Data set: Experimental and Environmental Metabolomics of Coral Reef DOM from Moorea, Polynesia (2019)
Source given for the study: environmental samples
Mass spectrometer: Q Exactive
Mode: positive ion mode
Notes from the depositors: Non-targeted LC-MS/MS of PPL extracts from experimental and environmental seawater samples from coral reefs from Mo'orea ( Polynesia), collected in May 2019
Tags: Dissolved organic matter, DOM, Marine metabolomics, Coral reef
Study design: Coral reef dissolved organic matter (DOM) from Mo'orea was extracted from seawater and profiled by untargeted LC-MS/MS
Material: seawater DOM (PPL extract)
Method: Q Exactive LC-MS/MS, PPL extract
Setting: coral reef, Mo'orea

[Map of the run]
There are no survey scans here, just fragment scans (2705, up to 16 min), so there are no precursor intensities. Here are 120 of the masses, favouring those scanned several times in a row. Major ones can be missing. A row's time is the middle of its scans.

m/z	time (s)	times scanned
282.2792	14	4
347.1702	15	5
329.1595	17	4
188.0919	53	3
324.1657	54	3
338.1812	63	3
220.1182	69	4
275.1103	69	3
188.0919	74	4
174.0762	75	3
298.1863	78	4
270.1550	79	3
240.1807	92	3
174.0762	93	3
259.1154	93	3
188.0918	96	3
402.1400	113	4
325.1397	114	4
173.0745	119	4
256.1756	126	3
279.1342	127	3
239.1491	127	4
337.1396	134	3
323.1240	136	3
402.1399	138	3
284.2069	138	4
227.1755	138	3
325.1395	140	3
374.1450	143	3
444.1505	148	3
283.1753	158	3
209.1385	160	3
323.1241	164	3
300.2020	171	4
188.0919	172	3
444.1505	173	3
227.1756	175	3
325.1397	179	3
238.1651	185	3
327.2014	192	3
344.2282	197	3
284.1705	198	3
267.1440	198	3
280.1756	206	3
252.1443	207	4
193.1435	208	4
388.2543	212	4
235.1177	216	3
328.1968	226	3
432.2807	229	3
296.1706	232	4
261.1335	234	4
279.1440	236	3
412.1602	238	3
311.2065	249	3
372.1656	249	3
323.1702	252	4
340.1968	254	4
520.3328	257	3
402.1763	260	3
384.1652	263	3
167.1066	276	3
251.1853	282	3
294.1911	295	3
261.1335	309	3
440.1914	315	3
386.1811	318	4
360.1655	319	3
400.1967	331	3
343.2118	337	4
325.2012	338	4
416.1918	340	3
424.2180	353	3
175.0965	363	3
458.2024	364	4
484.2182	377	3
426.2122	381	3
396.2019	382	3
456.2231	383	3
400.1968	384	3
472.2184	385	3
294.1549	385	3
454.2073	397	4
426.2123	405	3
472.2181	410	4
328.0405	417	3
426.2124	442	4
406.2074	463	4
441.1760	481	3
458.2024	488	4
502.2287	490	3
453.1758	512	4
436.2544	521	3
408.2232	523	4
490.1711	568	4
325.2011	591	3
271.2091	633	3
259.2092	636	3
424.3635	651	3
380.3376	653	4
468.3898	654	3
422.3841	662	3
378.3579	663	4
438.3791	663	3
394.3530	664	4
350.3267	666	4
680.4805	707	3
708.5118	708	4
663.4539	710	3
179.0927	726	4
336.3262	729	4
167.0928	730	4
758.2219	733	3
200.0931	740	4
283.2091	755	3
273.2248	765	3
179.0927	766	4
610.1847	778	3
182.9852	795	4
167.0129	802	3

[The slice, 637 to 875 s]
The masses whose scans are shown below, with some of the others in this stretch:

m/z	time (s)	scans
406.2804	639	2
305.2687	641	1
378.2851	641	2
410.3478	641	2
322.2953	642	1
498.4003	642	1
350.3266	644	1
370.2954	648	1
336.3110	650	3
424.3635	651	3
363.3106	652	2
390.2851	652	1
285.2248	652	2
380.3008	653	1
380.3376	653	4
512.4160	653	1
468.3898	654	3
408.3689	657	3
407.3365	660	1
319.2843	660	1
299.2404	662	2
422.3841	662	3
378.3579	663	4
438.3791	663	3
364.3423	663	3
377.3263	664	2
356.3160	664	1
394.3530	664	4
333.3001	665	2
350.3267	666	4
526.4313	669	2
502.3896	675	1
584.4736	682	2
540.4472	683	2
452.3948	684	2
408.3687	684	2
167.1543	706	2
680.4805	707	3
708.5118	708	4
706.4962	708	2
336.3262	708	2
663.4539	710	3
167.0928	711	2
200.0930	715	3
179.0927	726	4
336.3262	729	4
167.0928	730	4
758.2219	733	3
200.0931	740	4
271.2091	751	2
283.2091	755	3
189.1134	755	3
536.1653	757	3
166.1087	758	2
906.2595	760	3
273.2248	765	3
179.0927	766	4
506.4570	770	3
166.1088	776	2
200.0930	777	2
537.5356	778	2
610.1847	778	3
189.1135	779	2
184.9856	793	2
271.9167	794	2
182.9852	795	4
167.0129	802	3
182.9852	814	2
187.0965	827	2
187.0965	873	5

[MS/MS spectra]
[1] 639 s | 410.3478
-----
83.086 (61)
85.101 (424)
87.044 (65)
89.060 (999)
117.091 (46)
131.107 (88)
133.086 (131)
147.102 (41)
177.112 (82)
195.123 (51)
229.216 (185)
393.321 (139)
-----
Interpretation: Tentatively 2-[2-[2-[2-(2-undecoxyethoxy)ethoxy]ethoxy]ethoxy]ethanol, CCCCCCCCCCCOCCOCCOCCOCCOCCO or a related isomer (C21H44O6, [M+NH4]+). (p = 0.51). Class: Organooxygen compounds.
Assigned peaks: 393.321: C21H45O6+ loss of NH3 | 195.123: C8H19O5+ | 147.102: C7H15O3+ | 131.107: C7H15O2+ | 117.091: C6H13O2+ | 87.044: C4H7O2+ | 85.101: C6H13+ | 83.086: C6H11+

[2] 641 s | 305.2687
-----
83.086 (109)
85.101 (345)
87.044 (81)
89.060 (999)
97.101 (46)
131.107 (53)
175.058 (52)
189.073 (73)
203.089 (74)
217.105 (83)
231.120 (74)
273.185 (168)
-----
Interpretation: Ion C17H37O4+, likely [M+H]+ of C17H36O4; structure open. (p = 0.95). Class: Organooxygen compounds.
Assigned peaks: 131.107: C7H15O2+ loss of C10H22O2 | 97.101: C7H13+ | 87.044: C4H7O2+ | 85.101: C6H13+ | 83.086: C6H11+
Chance of each structure for C17H36O4 [M+H]+: CCCCCCCCCCOCCOCCOCC(C)O (in silico) (17%) | CCCCCCCCCCOCCOCCOCCCO (in silico) (3%) | other (80%)

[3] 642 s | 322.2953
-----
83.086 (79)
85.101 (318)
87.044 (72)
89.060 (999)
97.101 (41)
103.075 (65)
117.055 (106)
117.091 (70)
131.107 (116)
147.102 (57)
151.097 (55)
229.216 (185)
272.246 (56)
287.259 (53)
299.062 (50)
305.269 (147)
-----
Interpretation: Comes out with scan 2, and together they fit one molecule, C17H36O4, as [M+H]+ there and [M+NH4]+ here. So this ion is probably C17H40NO4+.
Assigned peaks: 305.269: C17H37O4+ loss of NH3 | 287.259: C17H35O3+ loss of H2O + NH3 | 229.216: C14H29O2+ | 151.097: C6H15O4+ loss of C11H25N | 147.102: C7H15O3+ | 131.107: C7H15O2+ | 117.091: C6H13O2+ | 117.055: C5H9O3+ | 103.075: C5H11O2+ | 97.101: C7H13+ | 87.044: C4H7O2+ | 85.101: C6H13+ | 83.086: C6H11+

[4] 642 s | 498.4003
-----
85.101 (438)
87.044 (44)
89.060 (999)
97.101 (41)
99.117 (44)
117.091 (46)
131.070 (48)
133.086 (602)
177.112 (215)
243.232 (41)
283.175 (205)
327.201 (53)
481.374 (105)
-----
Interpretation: Ion C25H56NO8+, likely [M+NH4]+ of C25H52O8; structure open. (p = 0.97).
Assigned peaks: 481.374: C25H53O8+ loss of NH3 | 327.201: C14H31O8+ loss of C11H25N | 283.175: C12H27O7+ | 243.232: C15H31O2+ | 177.112: C8H17O4+ | 133.086: C6H13O3+ | 131.070: C6H11O3+ | 117.091: C6H13O2+ | 99.117: C7H15+ | 97.101: C7H13+ | 89.060: C4H9O2+ | 87.044: C4H7O2+ | 85.101: C6H13+
Chance of each structure for C25H52O8 [M+NH4]+: CCCCCCCCCCCOCCOCCOCCOCCOCCOCCOCCO (37%) | other (63%)

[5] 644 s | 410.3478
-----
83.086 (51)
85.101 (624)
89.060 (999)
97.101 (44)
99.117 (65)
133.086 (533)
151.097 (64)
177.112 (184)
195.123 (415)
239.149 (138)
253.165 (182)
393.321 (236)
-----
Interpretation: Ion C21H48NO6+, likely [M+NH4]+ of C21H44O6; structure open. (p = 0.99).
Assigned peaks: 393.321: C21H45O6+ loss of NH3 | 253.165: C11H25O6+ loss of C10H23N | 239.149: C10H23O6+ loss of C11H25N | 195.123: C8H19O5+ | 151.097: C6H15O4+ | 99.117: C7H15+ | 97.101: C7H13+ | 85.101: C6H13+ | 83.086: C6H11+
Chance of each structure for C21H44O6 [M+NH4]+: 2-[2-[2-[2-(2-undecoxyethoxy)ethoxy]ethoxy]ethoxy]ethanol, CCCCCCCCCCCOCCOCCOCCOCCOCCO (11%) | CCCCCCCCCCOCC(C)OCCOCCOCCOCCO (in silico) (6%) | CCCCCCCCCCOCCCOCCOCCOCCOCCO (in silico) (5%) | other (78%)

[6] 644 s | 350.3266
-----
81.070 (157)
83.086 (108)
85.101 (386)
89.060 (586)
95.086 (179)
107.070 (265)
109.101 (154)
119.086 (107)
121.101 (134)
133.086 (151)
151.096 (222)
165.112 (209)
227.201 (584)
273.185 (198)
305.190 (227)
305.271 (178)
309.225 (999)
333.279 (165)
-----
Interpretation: Tentative composition C19H44NO4+. (p = 0.65).
Assigned peaks: 165.112: C7H17O4+ loss of C12H27N | 151.096: C6H15O4+ loss of C13H29N | 121.101: C9H13+ | 119.086: C9H11+ | 109.101: C8H13+ | 107.070: C4H11O3+ | 95.086: C7H11+ | 85.101: C6H13+ | 83.086: C6H11+ | 81.070: C6H9+

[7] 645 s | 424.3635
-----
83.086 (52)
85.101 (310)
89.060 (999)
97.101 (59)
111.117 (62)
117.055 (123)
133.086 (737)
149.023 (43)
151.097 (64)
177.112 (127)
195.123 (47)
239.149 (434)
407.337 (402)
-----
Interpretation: [M+NH4]+ of C22H46O6; probably Laureth-5, CCCCCCCCCCCCOCCOCCOCCOCCOCCO or a near isomer. (p = 0.81).
Assigned peaks: 407.337: C22H47O6+ loss of NH3 | 239.149: C10H23O6+ loss of C12H27N | 195.123: C8H19O5+ | 151.097: C6H15O4+ | 117.055: C5H9O3+ | 111.117: C8H15+ | 97.101: C7H13+ | 85.101: C6H13+ | 83.086: C6H11+

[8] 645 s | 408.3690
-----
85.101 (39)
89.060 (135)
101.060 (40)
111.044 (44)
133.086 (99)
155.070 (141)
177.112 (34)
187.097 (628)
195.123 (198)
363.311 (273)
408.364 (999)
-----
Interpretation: Mass differences fit C2H7N to 363.311. Low-mass fragments fit 155.070 C8H11O3+, 133.086 C6H13O3+, 111.044 C6H7O2+, 101.060 C5H9O2+, 89.060 C4H9O2+, 85.101 C6H13+. Often a marker: 133.086 (polyethylene glycol unit), 89.060 (polyethylene glycol unit); isomers are possible. No confident formula. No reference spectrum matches.

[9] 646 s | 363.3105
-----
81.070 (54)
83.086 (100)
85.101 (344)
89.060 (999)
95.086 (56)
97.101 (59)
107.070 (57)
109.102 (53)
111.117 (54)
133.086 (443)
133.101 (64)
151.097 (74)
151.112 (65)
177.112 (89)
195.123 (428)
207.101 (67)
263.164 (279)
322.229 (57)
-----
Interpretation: Tentatively 3,6,9,12-Tetraoxatetracosan-1-ol, CCCCCCCCCCCCOCCOCCOCCOCCO or a related isomer (C20H42O5, [M+H]+). (p = 0.57). Class: Organooxygen compounds.
Assigned peaks: 195.123: C8H19O5+ loss of C12H24 | 151.112: C10H15O+ | 151.097: C6H15O4+ | 133.101: C10H13+ | 111.117: C8H15+ | 109.102: C8H13+ | 107.070: C4H11O3+ | 97.101: C7H13+ | 95.086: C7H11+ | 85.101: C6H13+ | 83.086: C6H11+ | 81.070: C6H9+
Chance of each structure for C20H42O5 [M+H]+: 3,6,9,12-Tetraoxatetracosan-1-ol, CCCCCCCCCCCCOCCOCCOCCOCCO (30%) | 2-[2-[2-[2-(3-methylundecoxy)ethoxy]ethoxy]ethoxy]ethanol, CCCCCCCCC(C)CCOCCOCCOCCOCCO (3%) | other (67%)

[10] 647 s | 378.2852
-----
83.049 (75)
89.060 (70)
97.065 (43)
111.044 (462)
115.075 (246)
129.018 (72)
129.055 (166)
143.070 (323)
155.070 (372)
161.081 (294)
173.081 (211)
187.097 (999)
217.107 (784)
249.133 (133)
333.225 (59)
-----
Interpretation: Tentative composition C19H40NO6+. (p = 0.57).
Assigned peaks: 249.133: C11H21O6+ loss of C8H19N | 187.097: C9H15O4+ | 173.081: C8H13O4+ | 161.081: C7H13O4+ | 155.070: C8H11O3+ | 143.070: C7H11O3+ | 129.055: C6H9O3+ | 129.018: C5H5O4+ | 115.075: C6H11O2+ | 111.044: C6H7O2+ | 97.065: C6H9O+ | 89.060: C4H9O2+ | 83.049: C5H7O+

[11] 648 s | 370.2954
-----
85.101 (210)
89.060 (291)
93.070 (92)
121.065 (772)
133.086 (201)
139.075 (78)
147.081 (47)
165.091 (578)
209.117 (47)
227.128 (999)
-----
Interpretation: Ion C21H40NO4+, likely [M+NH4]+ of C21H36O4; structure open. (p = 0.99). Class: Phenol ethers.
Assigned peaks: 227.128: C12H19O4+ loss of C9H21N | 165.091: C10H13O2+ | 147.081: C10H11O+ | 139.075: C8H11O2+ | 121.065: C8H9O+ | 93.070: C7H9+ | 85.101: C6H13+
Chance of each structure for C21H36O4 [M+NH4]+: CCCCCCC(C)(C)c1ccc(OCCOCCOCCO)cc1 (29%) | other (71%)

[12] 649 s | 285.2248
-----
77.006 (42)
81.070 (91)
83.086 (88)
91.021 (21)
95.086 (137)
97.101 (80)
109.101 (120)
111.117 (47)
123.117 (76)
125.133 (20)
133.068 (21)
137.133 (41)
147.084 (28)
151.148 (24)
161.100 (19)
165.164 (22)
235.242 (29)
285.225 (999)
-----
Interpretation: Ion C17H33OS+, likely [M+H]+ of C17H32OS; structure open. (p = 0.91).
Assigned peaks: 285.225: precursor | 235.242: C17H31+ loss of H2OS | 165.164: C12H21+ loss of C5H12OS | 161.100: C8H17OS+ loss of C9H16 | 151.148: C11H19+ loss of C6H14OS | 147.084: C7H15OS+ loss of C10H18 | 137.133: C10H17+ loss of C7H16OS | 133.068: C6H13OS+ loss of C11H20 | 125.133: C9H17+ loss of C8H16OS | 123.117: C9H15+ loss of C8H18OS | 111.117: C8H15+ loss of C9H18OS | 109.101: C8H13+ loss of C9H20OS | 97.101: C7H13+ loss of C10H20OS | 95.086: C7H11+ loss of C10H22OS | 91.021: C3H7OS+ loss of C14H26 | 83.086: C6H11+ | 81.070: C6H9+ | 77.006: C2H5OS+

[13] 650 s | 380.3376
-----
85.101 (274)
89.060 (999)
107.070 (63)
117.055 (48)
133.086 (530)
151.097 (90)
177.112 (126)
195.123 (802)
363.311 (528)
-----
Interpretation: Comes out with scan 9, and together they fit one molecule, C20H42O5, as [M+H]+ there and [M+NH4]+ here. [M+NH4]+ of C20H42O5; probably 3,6,9,12-Tetraoxatetracosan-1-ol, CCCCCCCCCCCCOCCOCCOCCOCCO or a near isomer. (p = 0.83).
Assigned peaks: 363.311: C20H43O5+ loss of NH3 | 195.123: C8H19O5+ loss of C12H27N | 151.097: C6H15O4+ | 117.055: C5H9O3+ | 107.070: C4H11O3+ | 85.101: C6H13+

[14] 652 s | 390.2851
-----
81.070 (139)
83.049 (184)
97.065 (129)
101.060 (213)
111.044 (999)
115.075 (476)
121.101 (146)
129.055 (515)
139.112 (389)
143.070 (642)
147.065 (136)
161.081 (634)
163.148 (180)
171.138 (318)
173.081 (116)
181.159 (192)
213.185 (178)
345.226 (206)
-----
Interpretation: Ion C20H40NO6+, likely [M+NH4]+ of C20H36O6; structure open. (p = 0.98).
Assigned peaks: 213.185: C13H25O2+ loss of C7H15NO4 | 181.159: C12H21O+ | 173.081: C8H13O4+ | 171.138: C10H19O2+ | 163.148: C12H19+ | 161.081: C7H13O4+ | 147.065: C6H11O4+ | 143.070: C7H11O3+ | 139.112: C9H15O+ | 129.055: C6H9O3+ | 121.101: C9H13+ | 115.075: C6H11O2+ | 111.044: C6H7O2+ | 101.060: C5H9O2+ | 97.065: C6H9O+ | 83.049: C5H7O+ | 81.070: C6H9+

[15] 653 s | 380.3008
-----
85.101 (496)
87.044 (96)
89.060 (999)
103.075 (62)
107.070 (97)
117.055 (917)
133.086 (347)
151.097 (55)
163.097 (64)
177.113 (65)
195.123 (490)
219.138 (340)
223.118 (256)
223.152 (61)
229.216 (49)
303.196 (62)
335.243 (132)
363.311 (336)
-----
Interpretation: Ion C19H42NO6+, likely [M+NH4]+ of C19H38O6; structure open. (p = 0.96).
Assigned peaks: 335.243: C17H35O6+ loss of C2H7N | 229.216: C14H29O2+ loss of C5H13NO4 | 223.118: C9H19O6+ loss of C10H23N | 195.123: C8H19O5+ loss of C11H23NO | 177.113: C8H17O4+ | 163.097: C7H15O4+ | 151.097: C6H15O4+ | 133.086: C6H13O3+ | 117.055: C5H9O3+ | 107.070: C4H11O3+ | 103.075: C5H11O2+ | 89.060: C4H9O2+ | 87.044: C4H7O2+ | 85.101: C6H13+
Chance of each structure for C19H38O6 [M+NH4]+: methyl 2-[2-[2-(2-decoxyethoxy)ethoxy]ethoxy]acetate, CCCCCCCCCCOCCOCCOCCOCC(=O)OC (46%) | other (54%)

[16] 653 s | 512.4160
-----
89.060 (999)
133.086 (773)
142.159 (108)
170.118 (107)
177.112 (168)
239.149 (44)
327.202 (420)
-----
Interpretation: Ion C26H58NO8+, likely [M+NH4]+ of C26H54O8; structure open. (p = 0.94). Class: Organooxygen compounds.
Assigned peaks: 327.202: C14H31O8+ loss of C12H27N | 239.149: C10H23O6+ | 177.112: C8H17O4+ | 170.118: C9H16NO2+ | 133.086: C6H13O3+ | 89.060: C4H9O2+

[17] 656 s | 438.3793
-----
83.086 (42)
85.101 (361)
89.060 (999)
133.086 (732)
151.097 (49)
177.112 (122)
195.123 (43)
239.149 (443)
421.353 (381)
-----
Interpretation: Ion C23H52NO6+, likely [M+NH4]+ of C23H48O6; structure open. (p = 0.99).
Assigned peaks: 421.353: C23H49O6+ loss of NH3 | 239.149: C10H23O6+ loss of C13H29N | 195.123: C8H19O5+ | 151.097: C6H15O4+ | 85.101: C6H13+ | 83.086: C6H11+

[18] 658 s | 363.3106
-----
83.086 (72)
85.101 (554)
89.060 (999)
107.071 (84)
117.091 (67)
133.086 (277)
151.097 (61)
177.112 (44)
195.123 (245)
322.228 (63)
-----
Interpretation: Appears at about the same time as scan 13, and the two masses fit one molecule, C20H42O5, as [M+NH4]+ there and [M+H]+ here. The ion is then C20H43O5+.
Assigned peaks: 195.123: C8H19O5+ loss of C12H24 | 151.097: C6H15O4+ | 117.091: C6H13O2+ | 107.071: C4H11O3+ | 85.101: C6H13+ | 83.086: C6H11+

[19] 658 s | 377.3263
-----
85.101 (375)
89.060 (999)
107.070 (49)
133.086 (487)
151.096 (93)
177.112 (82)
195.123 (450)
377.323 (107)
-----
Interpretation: Composition C21H45O5+; not identified further. (p = 1.00). Class: Organooxygen compounds.
Assigned peaks: 377.323: precursor | 195.123: C8H19O5+ loss of C13H26 | 151.096: C6H15O4+ | 107.070: C4H11O3+ | 85.101: C6H13+

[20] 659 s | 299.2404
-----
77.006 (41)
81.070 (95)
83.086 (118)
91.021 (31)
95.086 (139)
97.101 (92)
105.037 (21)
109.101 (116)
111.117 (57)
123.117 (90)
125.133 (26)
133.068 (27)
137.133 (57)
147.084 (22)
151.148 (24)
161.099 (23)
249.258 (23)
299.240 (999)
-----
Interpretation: Ion C18H35OS+, likely [M+H]+ of C18H34OS; structure open. (p = 0.91).
Assigned peaks: 299.240: precursor | 249.258: C18H33+ loss of H2OS | 161.099: C8H17OS+ loss of C10H18 | 151.148: C11H19+ loss of C7H16OS | 147.084: C7H15OS+ loss of C11H20 | 137.133: C10H17+ loss of C8H18OS | 133.068: C6H13OS+ loss of C12H22 | 125.133: C9H17+ loss of C9H18OS | 123.117: C9H15+ loss of C9H20OS | 111.117: C8H15+ loss of C10H20OS | 109.101: C8H13+ loss of C10H22OS | 105.037: C4H9OS+ loss of C14H26 | 97.101: C7H13+ | 95.086: C7H11+ | 91.021: C3H7OS+ | 83.086: C6H11+ | 81.070: C6H9+ | 77.006: C2H5OS+

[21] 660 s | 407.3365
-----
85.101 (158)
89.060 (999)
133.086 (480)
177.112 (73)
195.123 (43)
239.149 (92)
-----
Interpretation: Tentative: Laureth-5 (C22H46O6, [M+H]+), CCCCCCCCCCCCOCCOCCOCCOCCOCCO, or a close isomer. Branching and double-bond position are not determined by this spectrum.
Assigned peaks: 239.149: C10H23O6+ loss of C12H24 | 195.123: C8H19O5+ | 85.101: C6H13+

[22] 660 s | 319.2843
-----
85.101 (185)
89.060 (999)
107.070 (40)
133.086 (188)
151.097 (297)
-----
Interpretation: Neutral formula C18H38O4 ([M+H]+); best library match Triethylene Glycol Monododecyl Ether, SMILES CCCCCCCCCCCCOCCOCCOCCO. Chain isomers are possible.
Assigned peaks: 151.097: C6H15O4+ loss of C12H24 | 107.070: C4H11O3+ | 85.101: C6H13+

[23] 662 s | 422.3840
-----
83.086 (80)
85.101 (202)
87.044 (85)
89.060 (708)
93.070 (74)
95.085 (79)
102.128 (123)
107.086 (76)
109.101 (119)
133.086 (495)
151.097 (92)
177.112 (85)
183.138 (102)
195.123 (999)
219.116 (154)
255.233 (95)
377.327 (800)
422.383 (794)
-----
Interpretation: Ion C23H52NO5+, likely [M+NH4]+ of C23H48O5; structure open. (p = 0.94).
Assigned peaks: 422.383: precursor | 377.327: C21H45O5+ loss of C2H7N | 195.123: C8H19O5+ | 183.138: C11H19O2+ | 151.097: C6H15O4+ | 109.101: C8H13+ | 107.086: C8H11+ | 95.085: C7H11+ | 93.070: C7H9+ | 87.044: C4H7O2+ | 85.101: C6H13+ | 83.086: C6H11+
Chance of each structure for C23H48O5 [M+NH4]+: 2-[2-[2-(2-pentadecoxyethoxy)ethoxy]ethoxy]ethanol, CCCCCCCCCCCCCCCOCCOCCOCCOCCO (45%) | CCCCCCCCCCCC(C)CCOCCOCCOCCOCCO (in silico) (3%) | other (52%)

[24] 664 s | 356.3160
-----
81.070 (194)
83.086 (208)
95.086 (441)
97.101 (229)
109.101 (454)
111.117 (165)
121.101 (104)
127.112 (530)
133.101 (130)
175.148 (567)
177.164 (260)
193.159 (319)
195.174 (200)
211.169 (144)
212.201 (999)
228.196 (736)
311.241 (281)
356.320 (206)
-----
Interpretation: Composition C21H42NO3+; not identified further. (p = 0.94).
Assigned peaks: 356.320: precursor | 228.196: C13H26NO2+ loss of C8H16O | 212.201: C13H26NO+ loss of C8H16O2 | 211.169: C13H23O2+ loss of C8H19NO | 195.174: C13H23O+ loss of C8H19NO2 | 193.159: C13H21O+ | 177.164: C13H21+ | 175.148: C13H19+ | 133.101: C10H13+ | 127.112: C8H15O+ | 121.101: C9H13+ | 111.117: C8H15+ | 109.101: C8H13+ | 97.101: C7H13+ | 95.086: C7H11+ | 83.086: C6H11+ | 81.070: C6H9+

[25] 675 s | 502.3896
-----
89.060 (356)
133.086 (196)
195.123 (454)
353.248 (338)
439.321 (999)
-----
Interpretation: Ion C31H52NO4+, likely [M+NH4]+ of C31H48O4; structure open. This scan alone may not settle the call. (p = 0.75).
Assigned peaks: 439.321: C29H43O3+

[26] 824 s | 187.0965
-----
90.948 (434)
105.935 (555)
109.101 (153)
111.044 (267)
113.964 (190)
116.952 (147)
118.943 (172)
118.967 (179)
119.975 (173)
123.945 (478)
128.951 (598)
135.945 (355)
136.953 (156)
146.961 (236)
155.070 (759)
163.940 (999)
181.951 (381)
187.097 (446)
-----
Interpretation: Tentative composition C9H15O4+. May be an in-source fragment. Some main peaks are unassigned, so the spectrum may be mixed.

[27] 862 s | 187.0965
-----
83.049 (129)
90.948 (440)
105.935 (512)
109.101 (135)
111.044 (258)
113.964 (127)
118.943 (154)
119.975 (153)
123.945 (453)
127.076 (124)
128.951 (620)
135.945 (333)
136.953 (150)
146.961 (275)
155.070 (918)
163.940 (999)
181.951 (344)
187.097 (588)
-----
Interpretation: Composition C9H15O4+; not identified further. Another ion of the same compound would help confirm this. Some main peaks are unassigned, so the spectrum may be mixed.

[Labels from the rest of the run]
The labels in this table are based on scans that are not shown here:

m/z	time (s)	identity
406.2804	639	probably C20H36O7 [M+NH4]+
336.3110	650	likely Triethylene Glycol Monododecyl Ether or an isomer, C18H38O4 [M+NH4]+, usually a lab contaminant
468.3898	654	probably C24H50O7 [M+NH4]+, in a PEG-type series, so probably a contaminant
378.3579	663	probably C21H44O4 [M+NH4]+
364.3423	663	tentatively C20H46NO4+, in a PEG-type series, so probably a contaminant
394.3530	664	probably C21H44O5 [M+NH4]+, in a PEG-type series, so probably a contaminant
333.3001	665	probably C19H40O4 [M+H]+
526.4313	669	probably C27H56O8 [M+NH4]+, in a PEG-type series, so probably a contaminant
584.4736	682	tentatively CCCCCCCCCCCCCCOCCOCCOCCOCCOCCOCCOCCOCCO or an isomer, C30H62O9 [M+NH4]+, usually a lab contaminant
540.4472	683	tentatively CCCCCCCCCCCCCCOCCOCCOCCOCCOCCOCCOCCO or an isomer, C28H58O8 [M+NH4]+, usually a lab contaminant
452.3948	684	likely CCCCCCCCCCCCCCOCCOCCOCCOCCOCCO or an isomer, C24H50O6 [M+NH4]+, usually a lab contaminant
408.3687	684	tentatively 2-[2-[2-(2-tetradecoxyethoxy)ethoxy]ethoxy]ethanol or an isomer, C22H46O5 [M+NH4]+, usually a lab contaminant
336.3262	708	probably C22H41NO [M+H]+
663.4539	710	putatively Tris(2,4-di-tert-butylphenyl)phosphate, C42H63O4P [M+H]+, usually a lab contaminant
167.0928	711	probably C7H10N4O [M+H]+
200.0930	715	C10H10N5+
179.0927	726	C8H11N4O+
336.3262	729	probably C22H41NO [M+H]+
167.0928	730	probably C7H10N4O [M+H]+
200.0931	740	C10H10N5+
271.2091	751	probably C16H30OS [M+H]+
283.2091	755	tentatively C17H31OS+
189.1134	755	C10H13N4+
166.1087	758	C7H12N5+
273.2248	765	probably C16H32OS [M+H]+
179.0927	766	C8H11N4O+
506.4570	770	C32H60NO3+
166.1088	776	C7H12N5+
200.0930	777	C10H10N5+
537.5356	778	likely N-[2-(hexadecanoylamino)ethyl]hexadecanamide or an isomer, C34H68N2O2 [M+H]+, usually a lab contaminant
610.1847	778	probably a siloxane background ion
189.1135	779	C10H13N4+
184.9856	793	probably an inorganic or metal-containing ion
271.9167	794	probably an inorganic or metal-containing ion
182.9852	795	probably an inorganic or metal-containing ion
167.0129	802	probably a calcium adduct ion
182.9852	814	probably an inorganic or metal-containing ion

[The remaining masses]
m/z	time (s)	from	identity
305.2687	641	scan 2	probably C17H36O4 [M+H]+
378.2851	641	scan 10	tentatively C19H40NO6+
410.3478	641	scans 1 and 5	tentatively 2-[2-[2-[2-(2-undecoxyethoxy)ethoxy]ethoxy]ethoxy]ethanol or an isomer, C21H44O6 [M+NH4]+, usually a lab contaminant
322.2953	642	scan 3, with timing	probably [M+NH4]+ of the molecule that gives 305.2687 (C17H36O4)
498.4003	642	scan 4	probably C25H52O8 [M+NH4]+, in a PEG-type series, so probably a contaminant
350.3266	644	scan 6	tentatively C19H44NO4+, in a PEG-type series, so probably a contaminant
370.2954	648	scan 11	probably C21H36O4 [M+NH4]+
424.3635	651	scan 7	likely Laureth-5 or an isomer, C22H46O6 [M+NH4]+, usually a lab contaminant
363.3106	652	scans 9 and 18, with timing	probably [M+H]+ of the molecule that gives 380.3376 (likely 3,6,9,12-Tetraoxatetracosan-1-ol or an isomer), usually a lab contaminant
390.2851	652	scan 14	probably C20H36O6 [M+NH4]+
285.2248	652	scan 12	probably C17H32OS [M+H]+
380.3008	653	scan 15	probably C19H38O6 [M+NH4]+
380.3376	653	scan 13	likely 3,6,9,12-Tetraoxatetracosan-1-ol or an isomer, C20H42O5 [M+NH4]+, usually a lab contaminant
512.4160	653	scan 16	probably C26H54O8 [M+NH4]+, in a PEG-type series, so probably a contaminant
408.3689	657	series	probably an ethoxylated polymer, one of a series 44.026 Da apart in neutral mass
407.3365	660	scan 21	tentatively Laureth-5 or an isomer, C22H46O6 [M+H]+, usually a lab contaminant
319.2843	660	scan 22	putatively Triethylene Glycol Monododecyl Ether or an isomer, C18H38O4 [M+H]+, usually a lab contaminant
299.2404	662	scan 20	probably C18H34OS [M+H]+
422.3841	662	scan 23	probably C23H48O5 [M+NH4]+
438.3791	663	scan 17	probably C23H48O6 [M+NH4]+, in a PEG-type series, so probably a contaminant
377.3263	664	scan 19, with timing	probably [M+H]+ of the molecule that gives 394.3530 (C21H44O5), in a PEG-type series, so probably a contaminant
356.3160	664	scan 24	C21H42NO3+
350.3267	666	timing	probably [M+NH4]+ of the molecule that gives 333.3001 (C19H40O4)
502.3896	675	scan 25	probably C31H48O4 [M+NH4]+
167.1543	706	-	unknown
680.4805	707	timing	probably [M+NH4]+ of the molecule that gives 663.4539 (putatively Tris(2,4-di-tert-butylphenyl)phosphate), usually a lab contaminant
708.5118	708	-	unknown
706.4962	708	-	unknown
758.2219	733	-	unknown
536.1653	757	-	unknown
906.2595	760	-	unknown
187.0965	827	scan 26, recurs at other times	tentatively C9H15O4+ (the spectrum may be mixed) (perhaps background, or a peak's tail)
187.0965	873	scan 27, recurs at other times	probably C9H15O4+ (the spectrum may be mixed) (perhaps background, or a peak's tail)

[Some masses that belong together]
- At 641 s, 2 masses probably come from one molecule, C17H36O4: 305.2687 [M+H]+ and 322.2953 [M+NH4]+.
- At 653 s, 2 masses probably come from one molecule, likely 3,6,9,12-Tetraoxatetracosan-1-ol or an isomer (C20H42O5), usually a lab contaminant: 380.3376 [M+NH4]+ and 363.3106 [M+H]+.
- At 664 s, 2 masses probably come from one molecule, C21H44O5, in a PEG-type series, so probably a contaminant: 394.3530 [M+NH4]+ and 377.3263 [M+H]+.
- At 665 s, 2 masses probably come from one molecule, C19H40O4: 333.3001 [M+H]+ and 350.3267 [M+NH4]+.
- At 710 s, 2 masses probably come from one molecule, putatively Tris(2,4-di-tert-butylphenyl)phosphate (C42H63O4P), usually a lab contaminant: 663.4539 [M+H]+ and 680.4805 [M+NH4]+.